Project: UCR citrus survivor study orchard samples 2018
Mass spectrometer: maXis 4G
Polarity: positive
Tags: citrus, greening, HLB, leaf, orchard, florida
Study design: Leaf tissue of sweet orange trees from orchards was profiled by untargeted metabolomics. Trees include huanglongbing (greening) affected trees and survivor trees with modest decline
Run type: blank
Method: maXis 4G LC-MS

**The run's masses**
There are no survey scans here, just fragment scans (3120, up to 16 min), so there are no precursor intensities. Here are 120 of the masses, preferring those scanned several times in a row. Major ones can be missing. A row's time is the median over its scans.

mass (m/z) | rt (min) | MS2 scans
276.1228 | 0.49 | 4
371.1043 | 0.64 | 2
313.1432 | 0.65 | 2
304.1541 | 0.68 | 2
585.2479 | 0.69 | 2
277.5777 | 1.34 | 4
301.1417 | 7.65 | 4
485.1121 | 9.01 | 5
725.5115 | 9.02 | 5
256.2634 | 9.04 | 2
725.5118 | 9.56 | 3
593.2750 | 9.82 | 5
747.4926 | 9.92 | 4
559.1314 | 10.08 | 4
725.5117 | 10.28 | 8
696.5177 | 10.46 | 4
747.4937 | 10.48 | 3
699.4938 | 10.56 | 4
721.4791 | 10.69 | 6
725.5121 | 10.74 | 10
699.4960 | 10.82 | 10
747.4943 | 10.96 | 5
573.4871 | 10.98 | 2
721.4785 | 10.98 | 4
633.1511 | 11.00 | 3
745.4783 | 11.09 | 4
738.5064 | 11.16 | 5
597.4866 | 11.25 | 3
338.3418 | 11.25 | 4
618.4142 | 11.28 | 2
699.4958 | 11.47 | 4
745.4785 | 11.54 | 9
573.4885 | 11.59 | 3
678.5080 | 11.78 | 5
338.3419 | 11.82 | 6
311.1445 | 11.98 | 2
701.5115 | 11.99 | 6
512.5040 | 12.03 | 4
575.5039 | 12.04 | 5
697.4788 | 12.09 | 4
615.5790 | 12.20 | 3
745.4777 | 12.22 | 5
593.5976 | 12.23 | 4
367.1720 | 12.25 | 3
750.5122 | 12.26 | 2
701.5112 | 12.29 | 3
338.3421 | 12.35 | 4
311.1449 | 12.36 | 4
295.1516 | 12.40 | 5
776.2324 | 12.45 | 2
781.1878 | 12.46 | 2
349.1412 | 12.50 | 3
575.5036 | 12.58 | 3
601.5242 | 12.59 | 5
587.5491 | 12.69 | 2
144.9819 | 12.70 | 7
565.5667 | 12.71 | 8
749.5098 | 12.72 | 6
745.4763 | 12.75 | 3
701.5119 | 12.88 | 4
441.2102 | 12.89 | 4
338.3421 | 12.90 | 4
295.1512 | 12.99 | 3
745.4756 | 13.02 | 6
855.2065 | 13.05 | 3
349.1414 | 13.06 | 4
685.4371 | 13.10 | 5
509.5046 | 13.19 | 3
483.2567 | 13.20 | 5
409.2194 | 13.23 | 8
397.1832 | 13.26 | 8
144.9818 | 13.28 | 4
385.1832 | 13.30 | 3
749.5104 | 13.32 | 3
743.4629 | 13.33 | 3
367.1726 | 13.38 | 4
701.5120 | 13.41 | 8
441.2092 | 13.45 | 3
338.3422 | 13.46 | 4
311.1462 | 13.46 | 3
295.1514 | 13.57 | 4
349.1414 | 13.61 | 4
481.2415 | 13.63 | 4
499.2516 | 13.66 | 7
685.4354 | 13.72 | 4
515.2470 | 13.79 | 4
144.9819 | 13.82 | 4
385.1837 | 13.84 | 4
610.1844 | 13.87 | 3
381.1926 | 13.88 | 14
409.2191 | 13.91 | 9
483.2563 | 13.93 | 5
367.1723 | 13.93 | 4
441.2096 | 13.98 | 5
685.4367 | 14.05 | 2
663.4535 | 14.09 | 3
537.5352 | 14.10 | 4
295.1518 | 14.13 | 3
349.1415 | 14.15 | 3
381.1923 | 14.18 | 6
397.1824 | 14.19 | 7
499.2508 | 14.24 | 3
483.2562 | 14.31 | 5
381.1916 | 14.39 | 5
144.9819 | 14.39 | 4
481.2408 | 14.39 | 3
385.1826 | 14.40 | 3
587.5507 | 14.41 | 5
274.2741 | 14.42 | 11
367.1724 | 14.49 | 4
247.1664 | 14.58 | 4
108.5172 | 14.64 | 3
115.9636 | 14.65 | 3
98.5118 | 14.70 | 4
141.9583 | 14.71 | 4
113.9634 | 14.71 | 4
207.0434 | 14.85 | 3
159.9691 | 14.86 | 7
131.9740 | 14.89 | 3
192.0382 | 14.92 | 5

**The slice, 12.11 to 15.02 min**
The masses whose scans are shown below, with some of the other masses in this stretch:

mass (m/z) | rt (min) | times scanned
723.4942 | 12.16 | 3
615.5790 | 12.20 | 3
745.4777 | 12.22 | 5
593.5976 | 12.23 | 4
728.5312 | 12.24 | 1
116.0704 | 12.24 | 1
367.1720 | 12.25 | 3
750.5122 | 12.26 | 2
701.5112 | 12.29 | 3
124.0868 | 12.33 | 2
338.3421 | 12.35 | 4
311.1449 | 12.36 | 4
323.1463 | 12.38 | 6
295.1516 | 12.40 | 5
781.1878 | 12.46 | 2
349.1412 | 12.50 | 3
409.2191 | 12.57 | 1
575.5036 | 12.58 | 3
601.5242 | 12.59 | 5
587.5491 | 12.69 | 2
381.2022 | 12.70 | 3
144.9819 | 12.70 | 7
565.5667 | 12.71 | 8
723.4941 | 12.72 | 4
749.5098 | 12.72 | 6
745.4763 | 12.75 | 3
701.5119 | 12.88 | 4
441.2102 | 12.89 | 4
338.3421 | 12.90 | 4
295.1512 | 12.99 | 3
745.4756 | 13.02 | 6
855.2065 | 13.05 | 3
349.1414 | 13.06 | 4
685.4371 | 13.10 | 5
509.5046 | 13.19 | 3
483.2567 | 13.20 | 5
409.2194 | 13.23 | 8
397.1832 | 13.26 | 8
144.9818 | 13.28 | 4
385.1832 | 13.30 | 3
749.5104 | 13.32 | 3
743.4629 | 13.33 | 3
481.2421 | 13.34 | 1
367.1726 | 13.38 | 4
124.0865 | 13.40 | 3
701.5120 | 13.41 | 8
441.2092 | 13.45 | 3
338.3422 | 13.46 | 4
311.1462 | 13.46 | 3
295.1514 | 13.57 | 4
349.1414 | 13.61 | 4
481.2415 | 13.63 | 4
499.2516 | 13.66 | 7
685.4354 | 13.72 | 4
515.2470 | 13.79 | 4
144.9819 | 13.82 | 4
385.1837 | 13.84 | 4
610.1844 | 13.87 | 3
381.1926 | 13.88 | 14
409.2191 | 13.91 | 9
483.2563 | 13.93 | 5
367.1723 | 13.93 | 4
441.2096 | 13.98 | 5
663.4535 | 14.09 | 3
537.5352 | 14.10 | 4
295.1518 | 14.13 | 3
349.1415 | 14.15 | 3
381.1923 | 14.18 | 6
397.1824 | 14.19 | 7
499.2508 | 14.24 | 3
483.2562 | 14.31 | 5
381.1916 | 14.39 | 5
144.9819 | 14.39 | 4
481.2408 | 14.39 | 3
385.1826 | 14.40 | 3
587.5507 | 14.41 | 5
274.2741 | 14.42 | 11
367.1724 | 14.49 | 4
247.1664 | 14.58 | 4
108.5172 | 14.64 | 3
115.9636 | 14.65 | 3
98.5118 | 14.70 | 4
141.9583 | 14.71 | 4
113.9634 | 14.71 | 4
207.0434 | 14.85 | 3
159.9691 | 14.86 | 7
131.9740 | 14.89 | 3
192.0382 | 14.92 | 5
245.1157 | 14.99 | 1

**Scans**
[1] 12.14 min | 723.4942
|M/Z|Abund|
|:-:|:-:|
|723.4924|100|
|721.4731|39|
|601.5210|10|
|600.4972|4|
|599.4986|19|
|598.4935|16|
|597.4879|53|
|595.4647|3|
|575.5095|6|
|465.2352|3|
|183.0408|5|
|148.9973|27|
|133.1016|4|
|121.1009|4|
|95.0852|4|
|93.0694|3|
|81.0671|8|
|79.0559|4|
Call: Tentative composition C41H72O8P+. This scan alone may not settle the call.

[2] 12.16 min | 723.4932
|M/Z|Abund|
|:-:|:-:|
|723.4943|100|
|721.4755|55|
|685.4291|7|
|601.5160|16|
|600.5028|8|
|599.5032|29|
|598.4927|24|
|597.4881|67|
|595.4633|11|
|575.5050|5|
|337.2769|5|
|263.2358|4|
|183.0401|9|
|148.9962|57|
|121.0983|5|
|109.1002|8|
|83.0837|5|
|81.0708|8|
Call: Tentative composition C41H72O8P+. This scan alone may not settle the call.
Possible structures for C41H71O8P [M+H]+ (probability): CCC=CCC=CCC=CCCCCCCCC(=O)OC(COC(=O)CCCCCCCC=CCC=CCCCCC)COP(=O)(O)OCC (11%); CCC=CCC=CCC=CCC=CCCCCCCCCC(=O)OC(COC(=O)CCCCCCCC=CCCCC)COP(=O)(O)OCC (11%); CCC=CCC=CCC=CCC=CCCCCCCC(=O)OC(COC(=O)CCCCCCCC=CCCCCCC)COP(=O)(O)OCC (8%); CCC=CCC=CCC=CCCCCCCCCCC(=O)OC(COC(=O)CCCCCCCC=CCC=CCCC)COP(=O)(O)OCC (7%); CCC=CCC=CCC=CCCCCCC(=O)OC(COC(=O)CCCCCCCCCC=CCC=CCCCCC)COP(=O)(O)OCC (5%); not listed (58%)

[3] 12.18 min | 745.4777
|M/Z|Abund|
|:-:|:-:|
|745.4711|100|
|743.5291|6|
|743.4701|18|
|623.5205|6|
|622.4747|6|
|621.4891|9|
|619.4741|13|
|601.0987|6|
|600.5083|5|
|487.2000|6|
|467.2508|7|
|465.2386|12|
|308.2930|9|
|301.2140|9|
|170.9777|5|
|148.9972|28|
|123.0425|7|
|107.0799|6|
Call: No annotation.

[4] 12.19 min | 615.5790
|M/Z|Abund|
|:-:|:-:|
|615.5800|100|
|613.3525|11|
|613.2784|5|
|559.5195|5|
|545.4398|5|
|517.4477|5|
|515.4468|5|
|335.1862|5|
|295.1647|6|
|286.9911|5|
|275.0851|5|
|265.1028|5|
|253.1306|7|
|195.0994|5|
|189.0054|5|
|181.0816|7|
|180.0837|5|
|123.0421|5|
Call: Tentative composition C38H76N2NaO2+. Another ion of the same compound would help confirm this.

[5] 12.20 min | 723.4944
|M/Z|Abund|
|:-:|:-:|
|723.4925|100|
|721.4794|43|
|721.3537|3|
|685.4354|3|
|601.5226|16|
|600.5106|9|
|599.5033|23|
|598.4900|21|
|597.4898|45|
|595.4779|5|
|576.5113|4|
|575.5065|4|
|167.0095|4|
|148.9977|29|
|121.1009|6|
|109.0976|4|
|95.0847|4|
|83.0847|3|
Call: Ion C41H72O8P+, likely [M+H]+ of C41H71O8P; structure open. This scan alone may not settle the call.
Possible structures for C41H71O8P [M+H]+ (probability): CCC=CCC=CCC=CCC=CCCCCCCC(=O)OC(COC(=O)CCCCCCCC=CCCCCCC)COP(=O)(O)OCC (8%); CCC=CCC=CCC=CCC=CCCCCCCCCC(=O)OC(COC(=O)CCCCCCCC=CCCCC)COP(=O)(O)OCC (7%); CCC=CCC=CCC=CCCCCCC(=O)OC(COC(=O)CCCCCCCCCC=CCC=CCCCCC)COP(=O)(O)OCC (6%); CCC=CCC=CCC=CCCCCCCCCCC(=O)OC(COC(=O)CCCCCCCC=CCC=CCCC)COP(=O)(O)OCC (6%); CCC=CCC=CCC=CCC=CCCCCC(=O)OC(COC(=O)CCCCCCCC=CCCCCCCCC)COP(=O)(O)OCC (6%); not listed (67%)

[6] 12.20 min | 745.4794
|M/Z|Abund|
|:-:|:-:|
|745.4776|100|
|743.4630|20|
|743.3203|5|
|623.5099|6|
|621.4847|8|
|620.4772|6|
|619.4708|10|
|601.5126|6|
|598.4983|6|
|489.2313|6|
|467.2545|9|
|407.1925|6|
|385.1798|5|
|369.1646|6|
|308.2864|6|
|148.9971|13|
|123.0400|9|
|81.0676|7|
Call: Tentative composition C41H71NaO8P+. Another ion of the same compound would help confirm this.

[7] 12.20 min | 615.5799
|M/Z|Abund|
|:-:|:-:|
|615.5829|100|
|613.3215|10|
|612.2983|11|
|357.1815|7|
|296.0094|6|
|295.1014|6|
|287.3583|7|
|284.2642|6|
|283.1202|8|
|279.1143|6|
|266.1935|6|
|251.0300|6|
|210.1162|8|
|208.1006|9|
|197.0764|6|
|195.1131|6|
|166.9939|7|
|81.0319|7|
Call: Tentative composition C38H76N2NaO2+. Another ion of the same compound would help confirm this.

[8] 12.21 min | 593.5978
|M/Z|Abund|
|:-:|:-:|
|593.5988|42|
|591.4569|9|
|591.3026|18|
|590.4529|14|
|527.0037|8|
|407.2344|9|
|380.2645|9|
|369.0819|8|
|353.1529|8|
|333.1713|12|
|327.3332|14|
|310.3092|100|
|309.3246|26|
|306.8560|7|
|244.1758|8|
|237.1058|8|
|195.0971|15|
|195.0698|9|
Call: Fragment formulas: 310.3092 C20H40NO+, 309.3246 C20H41N2+. Ion C38H77N2O2+, likely [M+H]+ of C38H76N2O2; structure open.
Possible structures for C38H76N2O2 [M+H]+ (probability): CCCCCCCCCCCCCCCCCC(=O)NCCNC(=O)CCCCCCCCCCCCCCCCC (38%); CC(C)CCCCCCCCCCCCCCC(=O)NCCNC(=O)CCCCCCCCCCCCCCC(C)C (12%); not listed (50%)

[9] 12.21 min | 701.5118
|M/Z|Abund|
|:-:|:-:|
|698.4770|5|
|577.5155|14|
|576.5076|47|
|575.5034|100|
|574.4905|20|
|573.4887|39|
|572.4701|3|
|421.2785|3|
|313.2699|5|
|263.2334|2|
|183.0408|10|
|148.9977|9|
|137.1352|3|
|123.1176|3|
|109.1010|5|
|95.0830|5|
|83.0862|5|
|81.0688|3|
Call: Assigned product ions: 577.5155 C37H69O4+, 575.5034 C37H67O4+, 573.4887 C37H65O4+, 183.0408 C5H12O5P+, 109.1010 C8H13+, 83.0862 C6H11+. [M+H]+ of C39H73O8P; a weak lead is 1-palmitoyl-2-linoleoyl-glycero-3-phosphoethanol, CCCCCC=CCC=CCCCCCCCC(=O)OC(COC(=O)CCCCCCCCCCCCCCC)COP(=O)(O)OCC or something close to it. Likely class: Glycerophospholipids.

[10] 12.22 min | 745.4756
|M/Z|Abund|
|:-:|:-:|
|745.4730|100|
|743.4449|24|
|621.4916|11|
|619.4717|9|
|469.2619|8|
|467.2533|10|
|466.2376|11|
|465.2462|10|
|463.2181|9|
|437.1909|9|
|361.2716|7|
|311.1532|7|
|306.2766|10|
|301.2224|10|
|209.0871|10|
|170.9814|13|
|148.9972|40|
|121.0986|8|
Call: Appears at about the same time as scan 9, and together they fit one molecule, C39H73O8P, as [M+H]+ there and [M+2Na-H]+ here. From this scan alone: Tentative composition C41H71NaO8P+. This scan alone may not settle the call.

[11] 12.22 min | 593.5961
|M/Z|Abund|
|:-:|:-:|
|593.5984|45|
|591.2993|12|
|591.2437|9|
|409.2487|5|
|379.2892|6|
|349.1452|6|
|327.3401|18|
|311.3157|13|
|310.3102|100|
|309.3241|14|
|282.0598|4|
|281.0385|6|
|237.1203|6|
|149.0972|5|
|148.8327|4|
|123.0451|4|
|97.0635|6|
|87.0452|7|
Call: [M+H]+ of C38H76N2O2; a weak lead is CCCCCCCCCCCCCCCCCC(=O)NCCNC(=O)CCCCCCCCCCCCCCCCC or something close to it.

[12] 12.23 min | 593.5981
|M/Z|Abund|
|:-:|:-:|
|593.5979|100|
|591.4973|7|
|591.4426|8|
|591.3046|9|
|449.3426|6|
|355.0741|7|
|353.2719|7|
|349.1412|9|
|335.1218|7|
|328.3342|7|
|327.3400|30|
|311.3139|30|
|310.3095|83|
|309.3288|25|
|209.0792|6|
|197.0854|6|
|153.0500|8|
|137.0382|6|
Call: [M+H]+ of C38H76N2O2; a weak lead is CCCCCCCCCCCCCCCCCC(=O)NCCNC(=O)CCCCCCCCCCCCCCCCC or something close to it.

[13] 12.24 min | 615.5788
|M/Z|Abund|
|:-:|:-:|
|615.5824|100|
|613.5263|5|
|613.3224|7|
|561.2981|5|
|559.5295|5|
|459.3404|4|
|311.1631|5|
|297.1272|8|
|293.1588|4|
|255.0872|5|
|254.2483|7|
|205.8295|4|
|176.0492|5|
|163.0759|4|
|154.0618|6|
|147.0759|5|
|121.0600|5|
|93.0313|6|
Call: Comes out with scan 11, and the two masses fit one molecule, C38H76N2O2, as [M+H]+ there and [M+Na]+ here. That would make the ion C38H76N2NaO2+.

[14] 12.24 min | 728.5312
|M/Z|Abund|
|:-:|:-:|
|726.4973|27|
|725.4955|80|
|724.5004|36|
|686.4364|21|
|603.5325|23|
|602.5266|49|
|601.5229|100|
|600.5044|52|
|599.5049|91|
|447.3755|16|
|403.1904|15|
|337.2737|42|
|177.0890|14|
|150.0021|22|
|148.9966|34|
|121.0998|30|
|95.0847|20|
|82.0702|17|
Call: Low-mass fragments fit 95.0847 C7H11+.

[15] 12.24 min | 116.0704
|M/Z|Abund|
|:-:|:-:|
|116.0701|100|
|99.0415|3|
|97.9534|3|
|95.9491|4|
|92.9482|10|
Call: Tentative composition C5H10NO2+. This scan alone may not settle the call.

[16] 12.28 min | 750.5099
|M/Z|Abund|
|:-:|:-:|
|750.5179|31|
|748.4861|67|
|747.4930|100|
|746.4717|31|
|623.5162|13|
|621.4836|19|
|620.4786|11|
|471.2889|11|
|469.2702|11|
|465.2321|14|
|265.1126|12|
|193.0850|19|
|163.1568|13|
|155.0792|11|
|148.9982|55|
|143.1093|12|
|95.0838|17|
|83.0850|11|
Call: Low-mass fragments fit 83.0850 C6H11+.

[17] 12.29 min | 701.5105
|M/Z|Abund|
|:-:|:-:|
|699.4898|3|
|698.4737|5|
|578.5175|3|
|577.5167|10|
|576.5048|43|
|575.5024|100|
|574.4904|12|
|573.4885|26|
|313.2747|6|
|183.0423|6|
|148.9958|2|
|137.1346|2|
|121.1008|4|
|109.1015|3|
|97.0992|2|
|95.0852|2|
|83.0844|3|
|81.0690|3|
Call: Assigned product ions: 577.5167 C37H69O4+, 575.5024 C37H67O4+, 573.4885 C37H65O4+, 183.0423 C5H12O5P+. [M+H]+ of C39H73O8P; a weak lead is 1-palmitoyl-2-linoleoyl-glycero-3-phosphoethanol, CCCCCC=CCC=CCCCCCCCC(=O)OC(COC(=O)CCCCCCCCCCCCCCC)COP(=O)(O)OCC or something close to it. Likely class: Glycerophospholipids.

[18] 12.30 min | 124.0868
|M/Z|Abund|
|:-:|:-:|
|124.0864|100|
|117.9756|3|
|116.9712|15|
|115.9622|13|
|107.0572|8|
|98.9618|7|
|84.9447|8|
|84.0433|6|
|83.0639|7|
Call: Tentative composition C6H10N3+. This scan alone may not settle the call.

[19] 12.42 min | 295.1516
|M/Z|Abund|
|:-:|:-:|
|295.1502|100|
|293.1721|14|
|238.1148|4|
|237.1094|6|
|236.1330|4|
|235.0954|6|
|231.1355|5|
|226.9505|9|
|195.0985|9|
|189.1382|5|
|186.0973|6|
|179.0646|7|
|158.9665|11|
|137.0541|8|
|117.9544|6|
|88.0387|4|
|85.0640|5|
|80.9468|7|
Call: Mass differences fit CH2O2 + H2O to 231.1355. Low-mass fragments fit 88.0387 C3H6NO2+.

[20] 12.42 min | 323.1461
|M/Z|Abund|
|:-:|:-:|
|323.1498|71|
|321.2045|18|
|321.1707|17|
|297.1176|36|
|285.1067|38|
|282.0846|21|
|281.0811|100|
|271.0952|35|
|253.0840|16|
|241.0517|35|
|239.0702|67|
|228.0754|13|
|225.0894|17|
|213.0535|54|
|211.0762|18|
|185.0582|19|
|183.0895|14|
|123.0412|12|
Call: No annotation.

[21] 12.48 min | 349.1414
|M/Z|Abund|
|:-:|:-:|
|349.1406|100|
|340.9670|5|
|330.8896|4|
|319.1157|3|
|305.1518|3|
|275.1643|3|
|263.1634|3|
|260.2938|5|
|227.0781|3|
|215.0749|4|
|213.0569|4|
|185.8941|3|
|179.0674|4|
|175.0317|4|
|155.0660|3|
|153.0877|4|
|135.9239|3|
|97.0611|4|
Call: Mass differences fit CO2 to 305.1518. Ion formula C20H22NaO4+; adduct and structure open. Another ion of the same compound would help confirm this.

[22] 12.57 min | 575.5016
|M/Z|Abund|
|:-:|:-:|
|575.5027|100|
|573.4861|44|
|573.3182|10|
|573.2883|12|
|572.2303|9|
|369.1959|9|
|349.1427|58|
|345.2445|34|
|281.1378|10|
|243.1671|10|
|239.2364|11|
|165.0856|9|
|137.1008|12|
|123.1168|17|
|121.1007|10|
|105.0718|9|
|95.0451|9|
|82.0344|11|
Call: Tentative composition C37H67O4+. This scan alone may not settle the call.

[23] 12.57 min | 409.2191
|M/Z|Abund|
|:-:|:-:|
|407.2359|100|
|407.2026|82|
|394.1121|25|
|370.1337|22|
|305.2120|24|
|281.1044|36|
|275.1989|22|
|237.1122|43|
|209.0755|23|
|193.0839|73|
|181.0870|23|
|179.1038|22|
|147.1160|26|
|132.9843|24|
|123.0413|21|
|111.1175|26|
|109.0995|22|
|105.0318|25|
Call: Low-mass fragments fit 147.1160 C11H15+, 111.1175 C8H15+.

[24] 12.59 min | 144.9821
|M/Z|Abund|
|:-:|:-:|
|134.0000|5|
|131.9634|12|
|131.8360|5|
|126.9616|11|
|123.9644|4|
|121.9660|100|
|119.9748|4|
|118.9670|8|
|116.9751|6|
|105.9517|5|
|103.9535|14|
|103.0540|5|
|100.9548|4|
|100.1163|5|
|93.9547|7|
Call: Likely inorganic or metal-containing ion.

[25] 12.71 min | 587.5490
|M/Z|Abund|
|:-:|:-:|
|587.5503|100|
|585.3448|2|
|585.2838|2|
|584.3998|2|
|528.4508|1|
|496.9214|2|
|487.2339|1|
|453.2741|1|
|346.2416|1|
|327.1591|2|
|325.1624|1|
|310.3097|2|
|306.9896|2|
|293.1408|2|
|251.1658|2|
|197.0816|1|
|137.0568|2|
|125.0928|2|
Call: Ion formula C36H72N2NaO2+; adduct and structure open. Another ion of the same compound would help confirm this.

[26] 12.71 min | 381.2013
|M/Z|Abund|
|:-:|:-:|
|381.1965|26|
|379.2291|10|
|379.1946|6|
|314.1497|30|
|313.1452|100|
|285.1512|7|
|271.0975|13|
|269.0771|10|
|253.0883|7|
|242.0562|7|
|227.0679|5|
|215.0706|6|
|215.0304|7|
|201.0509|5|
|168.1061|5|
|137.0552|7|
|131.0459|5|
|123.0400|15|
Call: Tentative composition C22H30NaO4+. This scan alone may not settle the call.

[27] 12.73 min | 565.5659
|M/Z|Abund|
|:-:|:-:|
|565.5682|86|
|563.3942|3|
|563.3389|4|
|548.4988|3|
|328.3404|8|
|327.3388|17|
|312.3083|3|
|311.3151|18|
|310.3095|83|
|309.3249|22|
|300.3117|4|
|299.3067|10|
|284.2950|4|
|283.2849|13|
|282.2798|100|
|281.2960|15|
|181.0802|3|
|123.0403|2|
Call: Fragment formulas: 310.3095 C20H40NO+, 309.3249 C20H41N2+, 282.2798 C18H36NO+, 281.2960 C18H37N2+. Likely N-[2-(hexadecanoylamino)ethyl]octadecanamide, CCCCCCCCCCCCCCCCCC(=O)NCCNC(=O)CCCCCCCCCCCCCCC or a close isomer (C36H72N2O2, [M+H]+).

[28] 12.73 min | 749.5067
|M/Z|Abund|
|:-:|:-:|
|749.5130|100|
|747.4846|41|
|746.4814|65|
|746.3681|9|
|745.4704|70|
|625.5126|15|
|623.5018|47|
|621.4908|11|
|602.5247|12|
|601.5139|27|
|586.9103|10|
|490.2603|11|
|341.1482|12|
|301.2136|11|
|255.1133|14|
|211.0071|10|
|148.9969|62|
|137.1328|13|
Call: Tentative composition C41H75NaO8P+. This scan alone may not settle the call.

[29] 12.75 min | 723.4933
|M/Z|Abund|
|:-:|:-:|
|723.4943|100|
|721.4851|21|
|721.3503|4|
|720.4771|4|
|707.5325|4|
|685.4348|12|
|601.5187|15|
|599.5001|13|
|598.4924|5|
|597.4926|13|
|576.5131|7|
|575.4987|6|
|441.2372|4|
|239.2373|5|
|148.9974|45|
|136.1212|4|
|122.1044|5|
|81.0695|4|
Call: Fragments: 601.5187 C37H70NaO4+, 599.5001 C37H68NaO4+, 575.4987 C35H68NaO4+, 148.9974 C2H7NaO4P+. [M+Na]+ of C39H73O8P; a weak lead is 1-palmitoyl-2-linoleoyl-glycero-3-phosphoethanol, CCCCCC=CCC=CCCCCCCCC(=O)OC(COC(=O)CCCCCCCCCCCCCCC)COP(=O)(O)OCC or something close to it. Likely class: Glycerophospholipids.
Possible structures for C39H73O8P [M+Na]+ (probability): 1-palmitoyl-2-linoleoyl-glycero-3-phosphoethanol, CCCCCC=CCC=CCCCCCCCC(=O)OC(COC(=O)CCCCCCCCCCCCCCC)COP(=O)(O)OCC (19%); CCCCC=CCC=CCCCCCCCC(=O)OC(COC(=O)CCCCCCCCCCCCCCCC)COP(=O)(O)OCC (8%); CCCC=CCC=CCCCCCCCC(=O)OC(COC(=O)CCCCCCCCCCCCCCCCC)COP(=O)(O)OCC (5%); not listed (68%)

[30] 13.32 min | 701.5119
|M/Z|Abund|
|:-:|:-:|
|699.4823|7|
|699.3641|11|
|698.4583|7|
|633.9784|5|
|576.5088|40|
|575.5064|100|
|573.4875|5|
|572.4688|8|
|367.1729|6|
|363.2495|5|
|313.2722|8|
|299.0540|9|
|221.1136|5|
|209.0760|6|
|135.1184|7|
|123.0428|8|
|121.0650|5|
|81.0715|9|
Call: Peaks explained: 573.4875 C37H65O4+, 313.2722 C19H37O3+, 121.0650 C8H9O+. Tentative composition C39H74O8P+.

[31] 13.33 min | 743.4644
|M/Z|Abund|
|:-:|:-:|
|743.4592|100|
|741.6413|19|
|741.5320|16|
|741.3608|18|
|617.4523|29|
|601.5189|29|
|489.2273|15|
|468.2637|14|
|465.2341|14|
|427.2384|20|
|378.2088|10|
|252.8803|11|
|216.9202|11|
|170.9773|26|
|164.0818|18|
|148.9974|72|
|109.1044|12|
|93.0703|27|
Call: Tentative composition C41H69NaO8P+. This scan alone may not settle the call.

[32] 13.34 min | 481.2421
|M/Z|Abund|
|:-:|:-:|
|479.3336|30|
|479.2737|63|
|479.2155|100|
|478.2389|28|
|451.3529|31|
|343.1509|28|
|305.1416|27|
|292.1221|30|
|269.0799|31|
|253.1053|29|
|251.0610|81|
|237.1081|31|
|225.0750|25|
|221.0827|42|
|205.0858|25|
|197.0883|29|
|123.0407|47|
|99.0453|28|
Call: Unassigned.

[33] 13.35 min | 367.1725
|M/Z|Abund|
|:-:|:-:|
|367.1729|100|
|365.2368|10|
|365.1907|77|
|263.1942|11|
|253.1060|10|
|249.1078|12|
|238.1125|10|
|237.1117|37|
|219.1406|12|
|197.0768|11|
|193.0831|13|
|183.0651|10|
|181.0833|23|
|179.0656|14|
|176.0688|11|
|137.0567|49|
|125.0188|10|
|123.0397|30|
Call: Tentative composition C17H28NaO7+. The call may need more than this one scan.

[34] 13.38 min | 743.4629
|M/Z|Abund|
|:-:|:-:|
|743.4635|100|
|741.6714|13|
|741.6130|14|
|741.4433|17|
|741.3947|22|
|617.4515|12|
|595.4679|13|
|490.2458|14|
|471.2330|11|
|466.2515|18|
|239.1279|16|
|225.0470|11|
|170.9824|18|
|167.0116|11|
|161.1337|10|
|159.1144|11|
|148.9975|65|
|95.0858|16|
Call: Peaks explained: 170.9824 C4H5NaO4P+, 148.9975 C2H7NaO4P+. Tentative composition C41H69NaO8P+.

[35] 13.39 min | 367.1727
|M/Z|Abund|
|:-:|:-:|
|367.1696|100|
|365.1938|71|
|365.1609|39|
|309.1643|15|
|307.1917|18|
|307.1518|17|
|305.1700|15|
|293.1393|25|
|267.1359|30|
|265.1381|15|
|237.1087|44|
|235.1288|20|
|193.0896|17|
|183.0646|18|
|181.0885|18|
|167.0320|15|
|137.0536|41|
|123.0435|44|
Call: Mass differences fit C2H4O2 to 307.1518, C5H8O4 to 235.1288.

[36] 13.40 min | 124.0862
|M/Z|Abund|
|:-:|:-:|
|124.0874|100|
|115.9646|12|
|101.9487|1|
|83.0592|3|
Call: Ion formula C6H10N3+; adduct and structure open. This scan alone may not settle the call.

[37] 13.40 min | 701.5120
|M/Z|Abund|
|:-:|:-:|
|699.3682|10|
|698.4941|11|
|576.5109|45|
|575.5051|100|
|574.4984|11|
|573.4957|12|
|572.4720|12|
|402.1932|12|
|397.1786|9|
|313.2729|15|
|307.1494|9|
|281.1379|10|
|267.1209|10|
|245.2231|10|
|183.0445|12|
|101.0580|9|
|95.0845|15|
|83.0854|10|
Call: Peaks explained: 575.5051 C37H67O4+, 313.2729 C19H37O3+, 183.0445 C12H7O2+, 95.0845 C7H11+. Ion C39H74O8P+, likely [M+H]+ of C39H73O8P; structure open. Likely class: Glycerophospholipids.
Possible structures for C39H73O8P [M+H]+ (probability): 1-palmitoyl-2-linoleoyl-glycero-3-phosphoethanol, CCCCCC=CCC=CCCCCCCCC(=O)OC(COC(=O)CCCCCCCCCCCCCCC)COP(=O)(O)OCC (21%); CCCCCC=CCC=CCCCCCCCC(=O)OCC(COP(=O)(O)OCC)OC(=O)CCCCCCCCCCCCCCC (11%); not listed (68%)

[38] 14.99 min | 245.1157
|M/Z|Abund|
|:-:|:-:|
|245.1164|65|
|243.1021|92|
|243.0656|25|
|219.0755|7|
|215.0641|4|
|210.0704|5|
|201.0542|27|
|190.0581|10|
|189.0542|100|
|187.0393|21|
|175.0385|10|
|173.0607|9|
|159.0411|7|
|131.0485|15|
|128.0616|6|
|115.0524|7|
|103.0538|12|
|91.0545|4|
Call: Assigned ions: 201.0542 C12H9O3+, 189.0542 C11H9O3+. Ion C15H17O3+, likely [M+H]+ of C15H16O3; structure open.

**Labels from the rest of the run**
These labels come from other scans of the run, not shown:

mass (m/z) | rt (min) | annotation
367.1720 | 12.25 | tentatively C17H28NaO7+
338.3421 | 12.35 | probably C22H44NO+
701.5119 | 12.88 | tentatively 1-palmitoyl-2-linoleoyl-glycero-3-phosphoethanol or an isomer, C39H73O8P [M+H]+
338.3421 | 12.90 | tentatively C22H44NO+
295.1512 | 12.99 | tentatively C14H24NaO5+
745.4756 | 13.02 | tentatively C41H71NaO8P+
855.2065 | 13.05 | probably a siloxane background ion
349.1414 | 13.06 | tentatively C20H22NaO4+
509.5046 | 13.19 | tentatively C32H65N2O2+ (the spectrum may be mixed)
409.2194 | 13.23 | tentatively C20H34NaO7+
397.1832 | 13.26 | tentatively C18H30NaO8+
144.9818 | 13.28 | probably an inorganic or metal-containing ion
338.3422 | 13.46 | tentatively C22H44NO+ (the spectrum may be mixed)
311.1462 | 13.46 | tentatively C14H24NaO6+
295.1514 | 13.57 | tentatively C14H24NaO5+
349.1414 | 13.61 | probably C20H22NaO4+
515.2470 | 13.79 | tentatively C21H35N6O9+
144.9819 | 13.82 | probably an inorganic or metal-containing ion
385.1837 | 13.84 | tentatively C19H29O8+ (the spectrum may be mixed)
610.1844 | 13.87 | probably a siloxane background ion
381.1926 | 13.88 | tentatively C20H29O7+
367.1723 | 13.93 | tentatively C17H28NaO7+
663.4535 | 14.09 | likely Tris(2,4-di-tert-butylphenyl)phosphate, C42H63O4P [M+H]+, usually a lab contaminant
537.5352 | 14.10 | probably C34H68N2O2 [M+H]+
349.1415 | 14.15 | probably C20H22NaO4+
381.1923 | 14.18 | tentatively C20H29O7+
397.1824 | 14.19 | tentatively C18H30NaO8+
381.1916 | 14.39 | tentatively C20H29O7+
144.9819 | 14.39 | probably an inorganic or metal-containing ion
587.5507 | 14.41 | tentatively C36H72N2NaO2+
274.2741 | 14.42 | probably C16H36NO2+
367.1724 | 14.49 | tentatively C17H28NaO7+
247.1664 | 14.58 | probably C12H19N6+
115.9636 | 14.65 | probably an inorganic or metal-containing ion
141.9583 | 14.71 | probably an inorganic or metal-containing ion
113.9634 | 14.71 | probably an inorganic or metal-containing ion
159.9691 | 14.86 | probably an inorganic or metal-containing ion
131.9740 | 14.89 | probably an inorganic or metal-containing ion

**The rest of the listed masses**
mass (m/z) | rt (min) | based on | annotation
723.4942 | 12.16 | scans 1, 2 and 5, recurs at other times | probably C41H71O8P [M+H]+ (perhaps background, or a peak's tail)
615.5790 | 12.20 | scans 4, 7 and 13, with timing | probably [M+Na]+ of the molecule that gives 593.5976 (C38H76N2O2), usually a lab contaminant
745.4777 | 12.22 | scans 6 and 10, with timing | tentatively C41H71NaO8P+, though it may just be [M+2Na-H]+ of the molecule that gives 701.5112 (C39H73O8P)
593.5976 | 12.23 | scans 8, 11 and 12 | tentatively CCCCCCCCCCCCCCCCCC(=O)NCCNC(=O)CCCCCCCCCCCCCCCCC or an isomer, C38H76N2O2 [M+H]+, usually a lab contaminant
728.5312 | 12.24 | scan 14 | unlabelled
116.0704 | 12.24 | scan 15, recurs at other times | tentatively C5H10NO2+ (perhaps background, or a peak's tail)
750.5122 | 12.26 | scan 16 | unlabelled
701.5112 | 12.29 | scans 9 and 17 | tentatively 1-palmitoyl-2-linoleoyl-glycero-3-phosphoethanol or an isomer, C39H73O8P [M+H]+
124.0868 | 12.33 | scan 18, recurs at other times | tentatively C6H10N3+ (perhaps background, or a peak's tail)
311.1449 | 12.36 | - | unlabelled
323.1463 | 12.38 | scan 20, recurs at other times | unlabelled (perhaps background, or a peak's tail)
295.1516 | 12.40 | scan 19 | unlabelled
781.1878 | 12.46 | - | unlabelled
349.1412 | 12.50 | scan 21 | probably C20H22NaO4+
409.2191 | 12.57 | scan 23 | unlabelled
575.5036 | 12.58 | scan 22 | tentatively C37H67O4+
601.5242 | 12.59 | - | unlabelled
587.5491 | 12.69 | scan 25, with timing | probably [M+Na]+ of the molecule that gives 565.5667 (likely N-[2-(hexadecanoylamino)ethyl]octadecanamide or an isomer), usually a lab contaminant
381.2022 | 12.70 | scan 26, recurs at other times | tentatively C22H30NaO4+ (perhaps background, or a peak's tail)
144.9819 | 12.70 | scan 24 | probably an inorganic or metal-containing ion
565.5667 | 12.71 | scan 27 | likely N-[2-(hexadecanoylamino)ethyl]octadecanamide or an isomer, C36H72N2O2 [M+H]+, usually a lab contaminant
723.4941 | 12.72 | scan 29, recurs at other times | tentatively 1-palmitoyl-2-linoleoyl-glycero-3-phosphoethanol or an isomer, C39H73O8P [M+Na]+ (perhaps background, or a peak's tail)
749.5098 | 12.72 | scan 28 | tentatively C41H75NaO8P+
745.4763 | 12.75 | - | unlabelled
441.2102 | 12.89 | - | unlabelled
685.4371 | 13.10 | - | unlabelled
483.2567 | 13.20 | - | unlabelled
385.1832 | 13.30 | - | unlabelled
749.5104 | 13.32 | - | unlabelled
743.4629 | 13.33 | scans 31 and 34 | tentatively C41H69NaO8P+
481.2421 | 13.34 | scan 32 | unlabelled
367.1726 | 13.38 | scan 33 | tentatively C17H28NaO7+
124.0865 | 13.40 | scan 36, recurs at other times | probably C6H10N3+ (perhaps background, or a peak's tail)
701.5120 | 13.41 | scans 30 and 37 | probably C39H73O8P [M+H]+
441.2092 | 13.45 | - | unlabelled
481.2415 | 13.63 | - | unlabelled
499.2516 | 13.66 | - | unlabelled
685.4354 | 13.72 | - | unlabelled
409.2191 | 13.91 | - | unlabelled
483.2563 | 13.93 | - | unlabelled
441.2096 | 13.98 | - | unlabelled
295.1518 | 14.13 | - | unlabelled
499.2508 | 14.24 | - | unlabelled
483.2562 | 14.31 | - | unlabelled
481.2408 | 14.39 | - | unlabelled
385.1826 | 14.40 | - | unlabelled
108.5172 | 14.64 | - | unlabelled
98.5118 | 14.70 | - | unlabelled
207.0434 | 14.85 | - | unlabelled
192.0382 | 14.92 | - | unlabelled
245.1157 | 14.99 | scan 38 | probably C15H16O3 [M+H]+

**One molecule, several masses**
- At 12.23 min, 2 masses probably come from one molecule, tentatively CCCCCCCCCCCCCCCCCC(=O)NCCNC(=O)CCCCCCCCCCCCCCCCC or an isomer (C38H76N2O2), usually a lab contaminant: 593.5976 [M+H]+ and 615.5790 [M+Na]+.
- At 12.71 min, 2 masses probably come from one molecule, likely N-[2-(hexadecanoylamino)ethyl]octadecanamide or an isomer (C36H72N2O2), usually a lab contaminant: 565.5667 [M+H]+ and 587.5491 [M+Na]+.